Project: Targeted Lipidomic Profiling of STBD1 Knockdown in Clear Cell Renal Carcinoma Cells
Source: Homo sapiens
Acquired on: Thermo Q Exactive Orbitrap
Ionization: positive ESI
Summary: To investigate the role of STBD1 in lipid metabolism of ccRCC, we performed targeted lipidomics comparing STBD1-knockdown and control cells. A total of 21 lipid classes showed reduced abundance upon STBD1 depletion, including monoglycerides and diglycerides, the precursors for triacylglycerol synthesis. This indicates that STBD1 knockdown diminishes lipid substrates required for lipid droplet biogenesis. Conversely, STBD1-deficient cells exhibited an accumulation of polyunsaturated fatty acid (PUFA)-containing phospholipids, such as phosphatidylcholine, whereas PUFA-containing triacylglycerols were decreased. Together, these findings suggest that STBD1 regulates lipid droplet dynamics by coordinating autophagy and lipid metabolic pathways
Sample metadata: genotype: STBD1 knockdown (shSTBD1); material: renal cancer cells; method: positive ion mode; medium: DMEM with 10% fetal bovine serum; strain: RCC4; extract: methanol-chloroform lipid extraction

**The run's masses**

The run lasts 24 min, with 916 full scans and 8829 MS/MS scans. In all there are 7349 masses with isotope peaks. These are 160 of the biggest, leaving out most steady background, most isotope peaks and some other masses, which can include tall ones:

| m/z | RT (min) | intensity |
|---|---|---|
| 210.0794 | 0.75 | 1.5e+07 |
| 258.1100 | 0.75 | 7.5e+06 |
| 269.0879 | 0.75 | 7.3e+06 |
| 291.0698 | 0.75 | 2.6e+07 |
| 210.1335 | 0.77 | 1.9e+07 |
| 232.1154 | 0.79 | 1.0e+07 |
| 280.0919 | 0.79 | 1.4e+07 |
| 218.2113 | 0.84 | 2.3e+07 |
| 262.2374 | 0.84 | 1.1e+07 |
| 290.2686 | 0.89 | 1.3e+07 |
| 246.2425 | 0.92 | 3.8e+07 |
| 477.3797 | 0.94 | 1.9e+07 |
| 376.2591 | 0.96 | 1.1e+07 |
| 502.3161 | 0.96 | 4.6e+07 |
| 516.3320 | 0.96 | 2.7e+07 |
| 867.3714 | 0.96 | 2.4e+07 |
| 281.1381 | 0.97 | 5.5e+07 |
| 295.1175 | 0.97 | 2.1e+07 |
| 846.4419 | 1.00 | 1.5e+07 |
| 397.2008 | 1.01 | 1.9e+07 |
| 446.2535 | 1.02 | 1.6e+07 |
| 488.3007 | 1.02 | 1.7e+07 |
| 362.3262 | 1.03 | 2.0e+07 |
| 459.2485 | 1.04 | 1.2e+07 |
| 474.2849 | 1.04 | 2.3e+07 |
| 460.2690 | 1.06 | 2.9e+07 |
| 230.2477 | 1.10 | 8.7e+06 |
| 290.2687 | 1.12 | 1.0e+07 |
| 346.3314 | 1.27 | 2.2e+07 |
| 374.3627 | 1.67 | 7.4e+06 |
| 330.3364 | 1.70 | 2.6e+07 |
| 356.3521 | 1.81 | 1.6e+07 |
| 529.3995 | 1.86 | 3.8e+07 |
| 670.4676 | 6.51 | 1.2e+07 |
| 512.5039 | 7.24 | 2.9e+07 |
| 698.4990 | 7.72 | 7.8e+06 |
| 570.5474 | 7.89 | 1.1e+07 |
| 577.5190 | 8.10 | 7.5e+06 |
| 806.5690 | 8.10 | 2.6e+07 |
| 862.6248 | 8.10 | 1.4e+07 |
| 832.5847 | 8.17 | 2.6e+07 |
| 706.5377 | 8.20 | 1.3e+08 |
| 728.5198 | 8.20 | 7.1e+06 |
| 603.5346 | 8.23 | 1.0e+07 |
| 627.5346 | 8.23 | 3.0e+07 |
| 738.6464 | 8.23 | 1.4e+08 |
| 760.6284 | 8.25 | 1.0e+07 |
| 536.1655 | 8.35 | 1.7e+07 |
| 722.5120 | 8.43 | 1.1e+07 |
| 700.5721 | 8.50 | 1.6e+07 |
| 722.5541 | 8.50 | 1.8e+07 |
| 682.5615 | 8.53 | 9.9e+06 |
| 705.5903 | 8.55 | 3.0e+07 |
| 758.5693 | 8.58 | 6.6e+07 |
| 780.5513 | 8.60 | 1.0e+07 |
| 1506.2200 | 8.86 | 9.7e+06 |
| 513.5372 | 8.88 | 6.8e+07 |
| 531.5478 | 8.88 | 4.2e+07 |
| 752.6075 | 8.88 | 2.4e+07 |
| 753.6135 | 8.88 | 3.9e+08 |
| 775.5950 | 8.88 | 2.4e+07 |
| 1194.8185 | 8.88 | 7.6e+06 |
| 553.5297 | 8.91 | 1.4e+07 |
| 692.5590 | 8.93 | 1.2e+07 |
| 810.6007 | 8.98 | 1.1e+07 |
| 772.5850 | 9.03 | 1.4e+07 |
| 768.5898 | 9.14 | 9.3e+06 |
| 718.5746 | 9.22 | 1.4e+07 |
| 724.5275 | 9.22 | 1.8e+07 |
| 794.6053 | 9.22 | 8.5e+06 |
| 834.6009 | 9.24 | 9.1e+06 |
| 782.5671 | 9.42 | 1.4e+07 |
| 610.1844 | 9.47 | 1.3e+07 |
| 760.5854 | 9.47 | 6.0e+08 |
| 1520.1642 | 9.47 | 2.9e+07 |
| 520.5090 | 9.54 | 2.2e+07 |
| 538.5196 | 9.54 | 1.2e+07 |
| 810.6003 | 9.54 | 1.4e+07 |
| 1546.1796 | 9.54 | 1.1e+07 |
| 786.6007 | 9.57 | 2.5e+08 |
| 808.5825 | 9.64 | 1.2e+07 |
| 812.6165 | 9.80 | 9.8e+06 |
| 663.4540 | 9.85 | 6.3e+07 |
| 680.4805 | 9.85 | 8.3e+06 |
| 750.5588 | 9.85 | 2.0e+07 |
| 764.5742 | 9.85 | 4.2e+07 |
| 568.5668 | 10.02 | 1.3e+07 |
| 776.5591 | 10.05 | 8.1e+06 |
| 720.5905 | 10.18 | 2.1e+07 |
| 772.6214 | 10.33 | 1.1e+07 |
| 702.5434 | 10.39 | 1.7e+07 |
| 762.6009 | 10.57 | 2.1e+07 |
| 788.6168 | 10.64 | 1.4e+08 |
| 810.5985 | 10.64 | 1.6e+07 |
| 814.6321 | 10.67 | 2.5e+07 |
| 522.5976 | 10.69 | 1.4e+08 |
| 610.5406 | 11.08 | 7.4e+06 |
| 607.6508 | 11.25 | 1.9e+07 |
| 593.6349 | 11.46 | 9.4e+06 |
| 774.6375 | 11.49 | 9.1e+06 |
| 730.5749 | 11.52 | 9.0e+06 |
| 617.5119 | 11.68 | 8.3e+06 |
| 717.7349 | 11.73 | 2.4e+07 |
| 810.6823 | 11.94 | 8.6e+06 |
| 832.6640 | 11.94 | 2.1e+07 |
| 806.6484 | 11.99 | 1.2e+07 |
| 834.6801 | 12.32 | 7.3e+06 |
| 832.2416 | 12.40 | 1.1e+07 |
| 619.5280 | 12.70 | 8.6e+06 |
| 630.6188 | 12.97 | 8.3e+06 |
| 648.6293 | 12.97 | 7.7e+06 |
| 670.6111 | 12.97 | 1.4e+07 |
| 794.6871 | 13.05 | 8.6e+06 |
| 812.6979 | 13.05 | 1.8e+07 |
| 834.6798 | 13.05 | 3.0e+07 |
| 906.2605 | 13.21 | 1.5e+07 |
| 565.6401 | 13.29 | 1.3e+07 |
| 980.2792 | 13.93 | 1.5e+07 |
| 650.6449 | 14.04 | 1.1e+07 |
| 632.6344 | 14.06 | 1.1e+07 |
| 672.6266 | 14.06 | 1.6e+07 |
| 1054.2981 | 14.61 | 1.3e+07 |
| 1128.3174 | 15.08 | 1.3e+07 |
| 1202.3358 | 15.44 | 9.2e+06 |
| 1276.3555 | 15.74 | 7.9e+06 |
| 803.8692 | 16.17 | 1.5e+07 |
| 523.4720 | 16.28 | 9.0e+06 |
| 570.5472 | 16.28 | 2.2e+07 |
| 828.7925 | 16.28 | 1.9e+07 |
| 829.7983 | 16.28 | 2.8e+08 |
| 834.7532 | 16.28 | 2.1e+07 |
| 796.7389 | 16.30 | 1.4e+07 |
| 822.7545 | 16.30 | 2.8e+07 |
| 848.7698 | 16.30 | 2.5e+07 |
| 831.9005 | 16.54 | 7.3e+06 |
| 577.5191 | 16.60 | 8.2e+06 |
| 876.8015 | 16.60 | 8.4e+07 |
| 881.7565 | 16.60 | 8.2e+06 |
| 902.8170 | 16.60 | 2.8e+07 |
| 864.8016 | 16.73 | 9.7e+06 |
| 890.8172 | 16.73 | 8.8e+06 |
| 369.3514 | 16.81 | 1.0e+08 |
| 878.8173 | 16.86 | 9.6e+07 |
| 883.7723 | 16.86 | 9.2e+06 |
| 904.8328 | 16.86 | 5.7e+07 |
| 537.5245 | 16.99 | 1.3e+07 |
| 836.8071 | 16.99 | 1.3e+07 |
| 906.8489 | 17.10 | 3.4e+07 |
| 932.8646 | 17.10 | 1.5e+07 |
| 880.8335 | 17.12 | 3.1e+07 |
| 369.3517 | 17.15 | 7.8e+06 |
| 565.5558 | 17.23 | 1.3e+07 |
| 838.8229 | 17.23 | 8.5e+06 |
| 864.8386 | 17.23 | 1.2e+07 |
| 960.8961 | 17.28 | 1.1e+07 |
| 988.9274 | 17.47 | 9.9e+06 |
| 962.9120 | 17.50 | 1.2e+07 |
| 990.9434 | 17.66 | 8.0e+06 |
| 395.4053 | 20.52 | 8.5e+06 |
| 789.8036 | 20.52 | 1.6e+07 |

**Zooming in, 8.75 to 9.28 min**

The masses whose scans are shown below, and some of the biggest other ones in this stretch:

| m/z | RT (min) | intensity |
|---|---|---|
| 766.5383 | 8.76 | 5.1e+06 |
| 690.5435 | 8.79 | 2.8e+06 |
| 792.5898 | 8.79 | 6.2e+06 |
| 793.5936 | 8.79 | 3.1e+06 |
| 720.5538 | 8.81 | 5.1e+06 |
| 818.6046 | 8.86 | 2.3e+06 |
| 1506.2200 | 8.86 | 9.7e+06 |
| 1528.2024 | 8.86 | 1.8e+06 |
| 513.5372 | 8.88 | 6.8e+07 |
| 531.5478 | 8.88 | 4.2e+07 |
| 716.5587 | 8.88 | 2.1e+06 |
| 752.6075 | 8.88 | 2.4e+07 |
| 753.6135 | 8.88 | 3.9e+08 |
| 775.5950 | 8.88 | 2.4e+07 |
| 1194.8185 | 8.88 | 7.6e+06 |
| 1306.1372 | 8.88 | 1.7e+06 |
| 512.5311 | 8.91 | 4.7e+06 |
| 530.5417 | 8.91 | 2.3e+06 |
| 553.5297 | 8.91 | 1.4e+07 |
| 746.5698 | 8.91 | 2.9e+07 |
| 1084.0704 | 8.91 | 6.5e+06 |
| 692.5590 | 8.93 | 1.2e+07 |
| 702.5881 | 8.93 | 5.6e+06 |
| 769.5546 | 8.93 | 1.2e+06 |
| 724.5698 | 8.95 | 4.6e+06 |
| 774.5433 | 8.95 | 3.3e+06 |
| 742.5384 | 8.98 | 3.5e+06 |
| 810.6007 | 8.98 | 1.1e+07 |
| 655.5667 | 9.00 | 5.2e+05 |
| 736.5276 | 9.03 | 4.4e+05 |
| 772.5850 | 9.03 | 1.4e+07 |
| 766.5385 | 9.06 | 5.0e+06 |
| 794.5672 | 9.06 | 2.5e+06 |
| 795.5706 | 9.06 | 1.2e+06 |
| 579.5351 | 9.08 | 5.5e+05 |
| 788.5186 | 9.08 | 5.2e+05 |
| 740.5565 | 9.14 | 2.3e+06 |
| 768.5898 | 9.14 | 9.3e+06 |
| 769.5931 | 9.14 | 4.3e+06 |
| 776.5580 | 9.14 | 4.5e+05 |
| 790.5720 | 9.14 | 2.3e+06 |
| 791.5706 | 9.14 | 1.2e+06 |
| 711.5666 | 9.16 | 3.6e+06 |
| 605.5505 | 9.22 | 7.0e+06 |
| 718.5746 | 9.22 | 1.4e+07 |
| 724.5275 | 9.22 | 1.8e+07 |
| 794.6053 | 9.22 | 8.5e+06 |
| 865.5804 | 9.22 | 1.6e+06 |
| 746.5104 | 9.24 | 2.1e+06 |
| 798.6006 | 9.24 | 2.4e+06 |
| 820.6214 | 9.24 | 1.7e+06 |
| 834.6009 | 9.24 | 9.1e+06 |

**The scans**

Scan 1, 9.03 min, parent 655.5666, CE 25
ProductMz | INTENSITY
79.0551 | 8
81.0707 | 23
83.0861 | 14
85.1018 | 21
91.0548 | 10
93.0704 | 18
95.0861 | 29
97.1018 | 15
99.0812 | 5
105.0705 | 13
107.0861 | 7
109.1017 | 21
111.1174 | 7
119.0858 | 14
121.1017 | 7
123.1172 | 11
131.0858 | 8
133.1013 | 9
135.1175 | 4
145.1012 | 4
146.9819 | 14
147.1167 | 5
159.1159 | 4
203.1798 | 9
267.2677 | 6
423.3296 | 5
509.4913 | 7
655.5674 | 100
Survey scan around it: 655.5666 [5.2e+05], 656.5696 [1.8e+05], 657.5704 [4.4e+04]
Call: Tentative composition C43H75O4+.
Fragment ions: 655.5674 = precursor | 203.1798 = C15H23+ | 147.1167 = C11H15+ | 145.1012 = C11H13+ | 135.1175 = C10H15+ | 133.1013 = C10H13+ | 131.0858 = C10H11+ | 123.1172 = C9H15+ | 121.1017 = C9H13+ | 119.0858 = C9H11+ | 111.1174 = C8H15+ | 109.1017 = C8H13+ | 107.0861 = C8H11+ | 105.0705 = C8H9+ | 99.0812 = C6H11O+ | 97.1018 = C7H13+ | 95.0861 = C7H11+ | 93.0704 = C7H9+ | 91.0548 = C7H7+ | 85.1018 = C6H13+ | 83.0861 = C6H11+ | 81.0707 = C6H9+ | 79.0551 = C6H7+

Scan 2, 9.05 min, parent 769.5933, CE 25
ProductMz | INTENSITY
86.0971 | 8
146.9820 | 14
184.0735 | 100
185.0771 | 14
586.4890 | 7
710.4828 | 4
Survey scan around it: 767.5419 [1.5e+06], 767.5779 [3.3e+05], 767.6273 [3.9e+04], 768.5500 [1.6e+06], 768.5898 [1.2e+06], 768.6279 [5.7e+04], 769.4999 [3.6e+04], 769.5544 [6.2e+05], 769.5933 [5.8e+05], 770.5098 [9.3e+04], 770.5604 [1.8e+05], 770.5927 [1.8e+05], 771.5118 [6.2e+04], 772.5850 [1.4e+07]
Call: Probably PC O-36:4, C44H82NO7P, as [M+H]+. What was isolated is the M+1 isotope of that ion. (p = 0.89) The spectrum may be mixed.

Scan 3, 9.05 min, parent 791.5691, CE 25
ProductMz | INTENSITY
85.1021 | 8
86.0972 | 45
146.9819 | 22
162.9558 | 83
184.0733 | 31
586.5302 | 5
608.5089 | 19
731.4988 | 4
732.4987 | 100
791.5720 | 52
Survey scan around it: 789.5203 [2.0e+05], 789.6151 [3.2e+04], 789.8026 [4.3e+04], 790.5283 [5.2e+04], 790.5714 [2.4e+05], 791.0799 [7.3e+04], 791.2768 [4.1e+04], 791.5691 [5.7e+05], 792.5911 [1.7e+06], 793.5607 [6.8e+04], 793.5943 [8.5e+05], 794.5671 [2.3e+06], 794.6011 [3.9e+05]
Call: Tentative composition C45H80N2O7P+. This ion alone may not settle the call. (p = 0.75).
Fragment ions: 791.5720 = precursor | 732.4987 = C42H71NO7P+ | 608.5089 = C43H64N2+• | 184.0733 = C5H15NO4P+ | 86.0972 = C5H12N+ | 85.1021 = C6H13+

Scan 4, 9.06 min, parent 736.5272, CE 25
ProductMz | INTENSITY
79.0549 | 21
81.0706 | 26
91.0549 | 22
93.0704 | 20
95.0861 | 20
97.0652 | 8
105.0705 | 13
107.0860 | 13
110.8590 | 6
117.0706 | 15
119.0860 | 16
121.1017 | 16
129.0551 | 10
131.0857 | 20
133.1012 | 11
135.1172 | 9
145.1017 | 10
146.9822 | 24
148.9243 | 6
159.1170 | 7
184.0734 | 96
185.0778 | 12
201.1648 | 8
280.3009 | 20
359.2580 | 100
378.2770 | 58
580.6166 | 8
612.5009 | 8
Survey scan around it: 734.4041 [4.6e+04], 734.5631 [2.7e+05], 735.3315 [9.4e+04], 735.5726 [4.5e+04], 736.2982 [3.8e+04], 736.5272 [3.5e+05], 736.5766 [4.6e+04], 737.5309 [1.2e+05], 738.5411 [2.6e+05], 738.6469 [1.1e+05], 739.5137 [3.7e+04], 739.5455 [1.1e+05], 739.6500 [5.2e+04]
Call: Composition C42H75NO7P+; not identified further. (p = 0.98). Likely class: Glycerophospholipids.
Fragment ions: 280.3009 = C19H38N+ | 201.1648 = C15H21+ | 184.0734 = C5H15NO4P+ | 159.1170 = C12H15+ | 145.1017 = C11H13+ | 135.1172 = C10H15+ | 133.1012 = C10H13+ | 131.0857 = C10H11+ | 129.0551 = C6H9O3+ | 121.1017 = C9H13+ | 119.0860 = C9H11+ | 117.0706 = C9H9+ | 107.0860 = C8H11+ | 105.0705 = C8H9+ | 97.0652 = C6H9O+ | 95.0861 = C7H11+ | 93.0704 = C7H9+ | 91.0549 = C7H7+ | 81.0706 = C6H9+ | 79.0549 = C6H7+

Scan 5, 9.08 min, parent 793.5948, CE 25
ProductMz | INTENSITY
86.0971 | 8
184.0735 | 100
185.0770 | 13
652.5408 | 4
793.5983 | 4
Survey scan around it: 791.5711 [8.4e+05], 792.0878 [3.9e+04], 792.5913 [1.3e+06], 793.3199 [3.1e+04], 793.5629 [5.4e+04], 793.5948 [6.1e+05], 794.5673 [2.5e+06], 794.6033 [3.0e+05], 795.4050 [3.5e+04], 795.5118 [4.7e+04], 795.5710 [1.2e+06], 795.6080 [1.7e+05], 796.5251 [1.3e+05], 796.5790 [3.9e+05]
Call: Probably PC O-38:6, C46H82NO7P, as [M+H]+. What was isolated is the M+1 isotope of that ion. (p = 0.83)

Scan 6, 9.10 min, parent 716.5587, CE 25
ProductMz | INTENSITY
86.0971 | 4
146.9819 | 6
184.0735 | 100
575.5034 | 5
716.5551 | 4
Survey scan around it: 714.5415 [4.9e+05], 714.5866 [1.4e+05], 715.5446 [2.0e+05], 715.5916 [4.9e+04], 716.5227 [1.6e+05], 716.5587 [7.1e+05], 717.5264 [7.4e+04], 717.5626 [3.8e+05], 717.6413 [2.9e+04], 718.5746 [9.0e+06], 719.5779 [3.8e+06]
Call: C40H79NO7P+; most likely C40H78NO7P as [M+H]+. No structure assigned. (p = 0.94). Likely class: Glycerophospholipids.
Fragment ions: 716.5551 = precursor | 184.0735 = C5H15NO4P+ | 86.0971 = C5H12N+

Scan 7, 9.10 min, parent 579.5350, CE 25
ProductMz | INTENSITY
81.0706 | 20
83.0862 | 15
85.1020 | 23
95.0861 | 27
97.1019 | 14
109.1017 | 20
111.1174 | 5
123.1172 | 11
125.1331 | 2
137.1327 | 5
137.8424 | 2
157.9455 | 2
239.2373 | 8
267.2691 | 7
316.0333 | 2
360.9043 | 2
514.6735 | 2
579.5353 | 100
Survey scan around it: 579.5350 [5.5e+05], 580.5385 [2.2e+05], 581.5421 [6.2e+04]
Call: C37H71O4+; most likely C37H72O5 as [M+H-H2O]+. No structure assigned. (p = 0.87). Likely class: Glycerolipids.
Fragment ions: 579.5353 = precursor | 267.2691 = C18H35O+ | 239.2373 = C16H31O+ | 137.1327 = C10H17+ | 125.1331 = C9H17+ | 123.1172 = C9H15+ | 111.1174 = C8H15+ | 109.1017 = C8H13+ | 97.1019 = C7H13+ | 95.0861 = C7H11+ | 85.1020 = C6H13+ | 83.0862 = C6H11+ | 81.0706 = C6H9+

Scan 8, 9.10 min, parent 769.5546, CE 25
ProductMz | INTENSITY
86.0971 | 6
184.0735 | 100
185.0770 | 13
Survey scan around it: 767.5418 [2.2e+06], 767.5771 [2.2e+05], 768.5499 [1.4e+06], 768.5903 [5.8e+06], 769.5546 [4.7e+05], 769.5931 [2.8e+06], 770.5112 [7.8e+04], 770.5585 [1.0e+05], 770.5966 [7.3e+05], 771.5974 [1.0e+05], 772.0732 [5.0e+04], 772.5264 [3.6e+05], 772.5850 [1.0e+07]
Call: Tentative composition C43H79NO8P+. The spectrum may be mixed.

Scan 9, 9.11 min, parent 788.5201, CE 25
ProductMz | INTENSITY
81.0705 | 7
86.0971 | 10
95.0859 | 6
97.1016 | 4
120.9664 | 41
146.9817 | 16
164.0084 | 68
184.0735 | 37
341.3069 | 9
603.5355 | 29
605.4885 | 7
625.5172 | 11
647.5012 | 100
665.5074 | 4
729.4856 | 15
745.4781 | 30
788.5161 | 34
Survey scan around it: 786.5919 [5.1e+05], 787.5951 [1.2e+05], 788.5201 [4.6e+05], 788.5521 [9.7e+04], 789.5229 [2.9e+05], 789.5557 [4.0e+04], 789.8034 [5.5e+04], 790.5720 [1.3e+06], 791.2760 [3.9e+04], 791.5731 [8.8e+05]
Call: Tentative composition C43H76NNaO8P+.

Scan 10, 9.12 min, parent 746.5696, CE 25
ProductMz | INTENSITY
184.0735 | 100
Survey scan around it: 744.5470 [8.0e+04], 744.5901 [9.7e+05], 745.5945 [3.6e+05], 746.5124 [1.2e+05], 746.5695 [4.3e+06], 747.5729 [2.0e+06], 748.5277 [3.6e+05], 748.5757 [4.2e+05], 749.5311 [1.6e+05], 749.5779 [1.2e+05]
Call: C41H81NO8P+; most likely C41H80NO8P as [M+H]+. No structure assigned. (p = 0.93). Likely class: Glycerophospholipids.
Fragment ions: 184.0735 = C5H15NO4P+

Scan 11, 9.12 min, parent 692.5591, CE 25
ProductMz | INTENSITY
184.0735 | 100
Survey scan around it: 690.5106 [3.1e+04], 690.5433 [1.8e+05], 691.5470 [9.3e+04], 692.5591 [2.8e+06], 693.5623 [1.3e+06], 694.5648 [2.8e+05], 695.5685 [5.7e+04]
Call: [M+H]+ of PC O-30:0, C38H78NO7P. (p = 0.96).
Fragment ions: 184.0735 = C5H15NO4P+

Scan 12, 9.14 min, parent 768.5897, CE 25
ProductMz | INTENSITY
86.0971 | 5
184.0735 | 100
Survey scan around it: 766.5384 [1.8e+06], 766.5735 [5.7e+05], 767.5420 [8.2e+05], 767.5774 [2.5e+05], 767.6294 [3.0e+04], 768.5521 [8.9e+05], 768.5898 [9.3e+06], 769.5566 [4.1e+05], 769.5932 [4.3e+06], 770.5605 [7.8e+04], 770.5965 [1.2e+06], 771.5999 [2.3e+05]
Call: Lipid: PC O-36:4 (C44H82NO7P, [M+H]+).
Fragment ions: 184.0735 = C5H15NO4P+ | 86.0971 = C5H12N+

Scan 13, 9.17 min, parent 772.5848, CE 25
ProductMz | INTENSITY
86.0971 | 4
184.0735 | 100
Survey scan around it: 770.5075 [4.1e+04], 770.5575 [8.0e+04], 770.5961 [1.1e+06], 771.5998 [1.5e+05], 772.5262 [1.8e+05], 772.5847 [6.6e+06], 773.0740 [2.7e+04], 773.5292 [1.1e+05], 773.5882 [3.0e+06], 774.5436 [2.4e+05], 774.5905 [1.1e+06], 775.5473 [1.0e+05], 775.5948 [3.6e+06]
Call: C43H83NO8P+; most likely C43H82NO8P as [M+H]+. No structure assigned. (p = 0.99). Likely class: Glycerophospholipids.
Fragment ions: 184.0735 = C5H15NO4P+ | 86.0971 = C5H12N+

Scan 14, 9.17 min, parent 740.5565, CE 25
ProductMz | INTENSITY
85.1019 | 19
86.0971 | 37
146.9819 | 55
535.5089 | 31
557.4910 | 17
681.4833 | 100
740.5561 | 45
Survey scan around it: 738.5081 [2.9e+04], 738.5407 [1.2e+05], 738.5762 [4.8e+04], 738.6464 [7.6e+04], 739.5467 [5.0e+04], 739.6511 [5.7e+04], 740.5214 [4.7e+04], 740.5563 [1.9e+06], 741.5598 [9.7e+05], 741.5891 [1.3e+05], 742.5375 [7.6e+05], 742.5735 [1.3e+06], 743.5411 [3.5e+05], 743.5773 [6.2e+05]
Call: Tentative composition C40H80NNaO7P+. (p = 0.85).
Fragment ions: 740.5561 = precursor | 535.5089 = C33H68NaO3+ | 146.9819 = C2H5NaO4P+ | 86.0971 = C5H12N+ | 85.1019 = C6H13+

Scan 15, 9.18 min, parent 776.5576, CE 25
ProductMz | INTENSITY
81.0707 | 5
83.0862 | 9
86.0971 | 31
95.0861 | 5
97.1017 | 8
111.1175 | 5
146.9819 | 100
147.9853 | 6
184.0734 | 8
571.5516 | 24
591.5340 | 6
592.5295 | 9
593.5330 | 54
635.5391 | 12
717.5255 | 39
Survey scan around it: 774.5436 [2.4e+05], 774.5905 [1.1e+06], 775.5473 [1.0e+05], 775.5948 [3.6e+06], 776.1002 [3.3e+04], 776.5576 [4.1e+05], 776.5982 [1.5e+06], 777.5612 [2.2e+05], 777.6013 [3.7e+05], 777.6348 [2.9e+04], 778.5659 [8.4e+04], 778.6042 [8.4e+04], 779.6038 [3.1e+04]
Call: Tentative composition C45H79NO7P+. A better scan would help confirm this. The spectrum may be mixed.

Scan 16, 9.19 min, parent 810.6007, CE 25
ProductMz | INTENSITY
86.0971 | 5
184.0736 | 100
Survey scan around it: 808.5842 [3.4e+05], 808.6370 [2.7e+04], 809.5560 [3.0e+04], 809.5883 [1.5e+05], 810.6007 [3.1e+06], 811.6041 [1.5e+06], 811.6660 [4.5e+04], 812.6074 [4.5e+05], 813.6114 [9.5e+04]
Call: C46H85NO8P+; most likely C46H84NO8P as [M+H]+. No structure assigned. (p = 1.00). Likely class: Glycerophospholipids.
Fragment ions: 184.0736 = C5H15NO4P+ | 86.0971 = C5H12N+

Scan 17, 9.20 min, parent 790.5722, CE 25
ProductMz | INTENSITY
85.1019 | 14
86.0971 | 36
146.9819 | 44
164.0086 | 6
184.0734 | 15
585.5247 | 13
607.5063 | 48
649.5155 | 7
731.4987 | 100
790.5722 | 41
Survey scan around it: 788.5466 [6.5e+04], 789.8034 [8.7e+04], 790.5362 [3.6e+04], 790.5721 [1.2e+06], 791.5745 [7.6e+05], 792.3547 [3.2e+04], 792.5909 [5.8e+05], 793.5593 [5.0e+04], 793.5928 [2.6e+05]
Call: Elutes with scan 12, and the two masses fit one molecule, C44H82NO7P, as [M+H]+ there and [M+Na]+ here. So this ion is probably C44H82NNaO7P+.

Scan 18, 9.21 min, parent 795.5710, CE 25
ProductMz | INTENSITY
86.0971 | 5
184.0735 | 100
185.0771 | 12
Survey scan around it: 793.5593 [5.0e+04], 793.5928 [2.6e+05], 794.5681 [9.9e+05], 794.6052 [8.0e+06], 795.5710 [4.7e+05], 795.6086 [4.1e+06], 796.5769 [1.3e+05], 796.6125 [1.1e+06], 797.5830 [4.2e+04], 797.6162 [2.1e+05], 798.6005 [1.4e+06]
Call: Tentative composition C45H81NO8P+. The spectrum may be mixed.

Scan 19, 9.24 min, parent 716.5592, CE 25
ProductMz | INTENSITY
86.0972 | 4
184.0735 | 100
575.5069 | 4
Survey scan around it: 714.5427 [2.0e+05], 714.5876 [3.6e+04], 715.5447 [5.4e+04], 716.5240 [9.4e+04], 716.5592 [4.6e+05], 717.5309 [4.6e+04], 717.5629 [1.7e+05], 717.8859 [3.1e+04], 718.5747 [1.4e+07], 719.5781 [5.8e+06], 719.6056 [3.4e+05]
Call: C40H79NO7P+; most likely C40H78NO7P as [M+H]+. No structure assigned. (p = 0.95). Likely class: Glycerophospholipids.
Fragment ions: 575.5069 = C37H67O4+ | 184.0735 = C5H15NO4P+ | 86.0972 = C5H12N+

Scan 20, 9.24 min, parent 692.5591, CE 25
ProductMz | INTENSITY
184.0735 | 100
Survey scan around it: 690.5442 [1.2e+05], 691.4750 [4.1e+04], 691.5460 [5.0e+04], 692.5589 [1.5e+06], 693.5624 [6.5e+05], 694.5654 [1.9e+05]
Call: [M+H]+ of PC O-30:0, C38H78NO7P. (p = 0.96).
Fragment ions: 184.0735 = C5H15NO4P+

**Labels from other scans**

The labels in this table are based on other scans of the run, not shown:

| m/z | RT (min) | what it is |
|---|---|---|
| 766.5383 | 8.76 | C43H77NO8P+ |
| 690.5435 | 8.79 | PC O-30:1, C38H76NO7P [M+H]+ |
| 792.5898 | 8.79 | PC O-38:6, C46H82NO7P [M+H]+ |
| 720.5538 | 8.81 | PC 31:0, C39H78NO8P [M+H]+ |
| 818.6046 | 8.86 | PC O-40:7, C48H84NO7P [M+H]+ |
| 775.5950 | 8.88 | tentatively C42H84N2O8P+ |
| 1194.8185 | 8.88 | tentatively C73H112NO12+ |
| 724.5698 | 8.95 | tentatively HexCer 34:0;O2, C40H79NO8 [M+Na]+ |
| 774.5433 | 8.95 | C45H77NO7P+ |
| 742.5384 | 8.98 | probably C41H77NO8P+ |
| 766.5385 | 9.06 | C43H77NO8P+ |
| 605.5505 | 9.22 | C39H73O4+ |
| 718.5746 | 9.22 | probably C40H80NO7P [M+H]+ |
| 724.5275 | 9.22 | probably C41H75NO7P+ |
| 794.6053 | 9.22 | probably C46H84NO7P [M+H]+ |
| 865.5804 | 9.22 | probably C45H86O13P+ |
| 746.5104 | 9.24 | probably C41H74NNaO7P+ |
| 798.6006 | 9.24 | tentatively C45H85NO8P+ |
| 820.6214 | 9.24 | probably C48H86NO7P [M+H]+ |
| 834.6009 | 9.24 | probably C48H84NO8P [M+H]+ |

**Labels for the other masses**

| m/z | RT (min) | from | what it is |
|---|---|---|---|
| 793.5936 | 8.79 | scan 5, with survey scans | probably an isotope peak of 792.5898 |
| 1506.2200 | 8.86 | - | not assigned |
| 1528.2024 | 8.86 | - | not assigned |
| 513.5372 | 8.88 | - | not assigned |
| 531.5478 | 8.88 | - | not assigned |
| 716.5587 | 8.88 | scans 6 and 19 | probably C40H78NO7P [M+H]+ |
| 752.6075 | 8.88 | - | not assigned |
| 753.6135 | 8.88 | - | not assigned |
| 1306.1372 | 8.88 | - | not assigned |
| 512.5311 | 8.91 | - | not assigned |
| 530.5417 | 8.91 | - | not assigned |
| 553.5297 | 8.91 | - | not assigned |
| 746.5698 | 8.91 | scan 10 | probably C41H80NO8P [M+H]+ |
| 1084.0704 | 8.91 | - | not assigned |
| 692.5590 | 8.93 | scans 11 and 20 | PC O-30:0, C38H78NO7P [M+H]+ |
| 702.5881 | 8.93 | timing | probably [M+H]+ of the molecule that gives 724.5698 (tentatively HexCer 34:0;O2) |
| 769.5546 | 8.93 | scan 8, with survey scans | probably an isotope peak of 768.5505 |
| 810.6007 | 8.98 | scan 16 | probably C46H84NO8P [M+H]+ |
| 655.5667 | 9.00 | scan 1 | tentatively C43H75O4+ |
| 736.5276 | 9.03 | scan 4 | C42H75NO7P+ |
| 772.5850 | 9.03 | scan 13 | probably C43H82NO8P [M+H]+ |
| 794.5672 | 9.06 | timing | probably [M+Na]+ of the molecule that gives 772.5850 (C43H82NO8P) |
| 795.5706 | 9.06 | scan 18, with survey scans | probably an isotope peak of 794.5672 |
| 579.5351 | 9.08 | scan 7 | probably C37H72O5 [M+H-H2O]+ |
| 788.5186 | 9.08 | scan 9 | tentatively C43H76NNaO8P+ |
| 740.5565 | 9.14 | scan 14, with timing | probably [M+Na]+ of the molecule that gives 718.5746 (C40H80NO7P) |
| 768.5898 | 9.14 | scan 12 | PC O-36:4, C44H82NO7P [M+H]+ |
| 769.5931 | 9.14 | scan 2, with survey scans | probably an isotope peak of 768.5898 |
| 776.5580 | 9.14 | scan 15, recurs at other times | tentatively C45H79NO7P+ (the spectrum may be mixed) (perhaps background, or a peak's tail) |
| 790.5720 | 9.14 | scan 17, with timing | probably [M+Na]+ of the molecule that gives 768.5898 (PC O-36:4) |
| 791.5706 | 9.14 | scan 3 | tentatively C45H80N2O7P+ |
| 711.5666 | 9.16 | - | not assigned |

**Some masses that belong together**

- At 8.95 min, 2 masses probably come from one molecule, tentatively HexCer 34:0;O2 (C40H79NO8): 724.5698 [M+Na]+ and 702.5881 [M+H]+.
- At 9.03 min, 2 masses probably come from one molecule, C43H82NO8P: 772.5850 [M+H]+ and 794.5672 [M+Na]+.
- At 9.14 min, 2 masses probably come from one molecule, PC O-36:4 (C44H82NO7P): 768.5898 [M+H]+ and 790.5720 [M+Na]+.
- At 9.22 min, 2 masses probably come from one molecule, C40H80NO7P: 718.5746 [M+H]+ and 740.5565 [M+Na]+.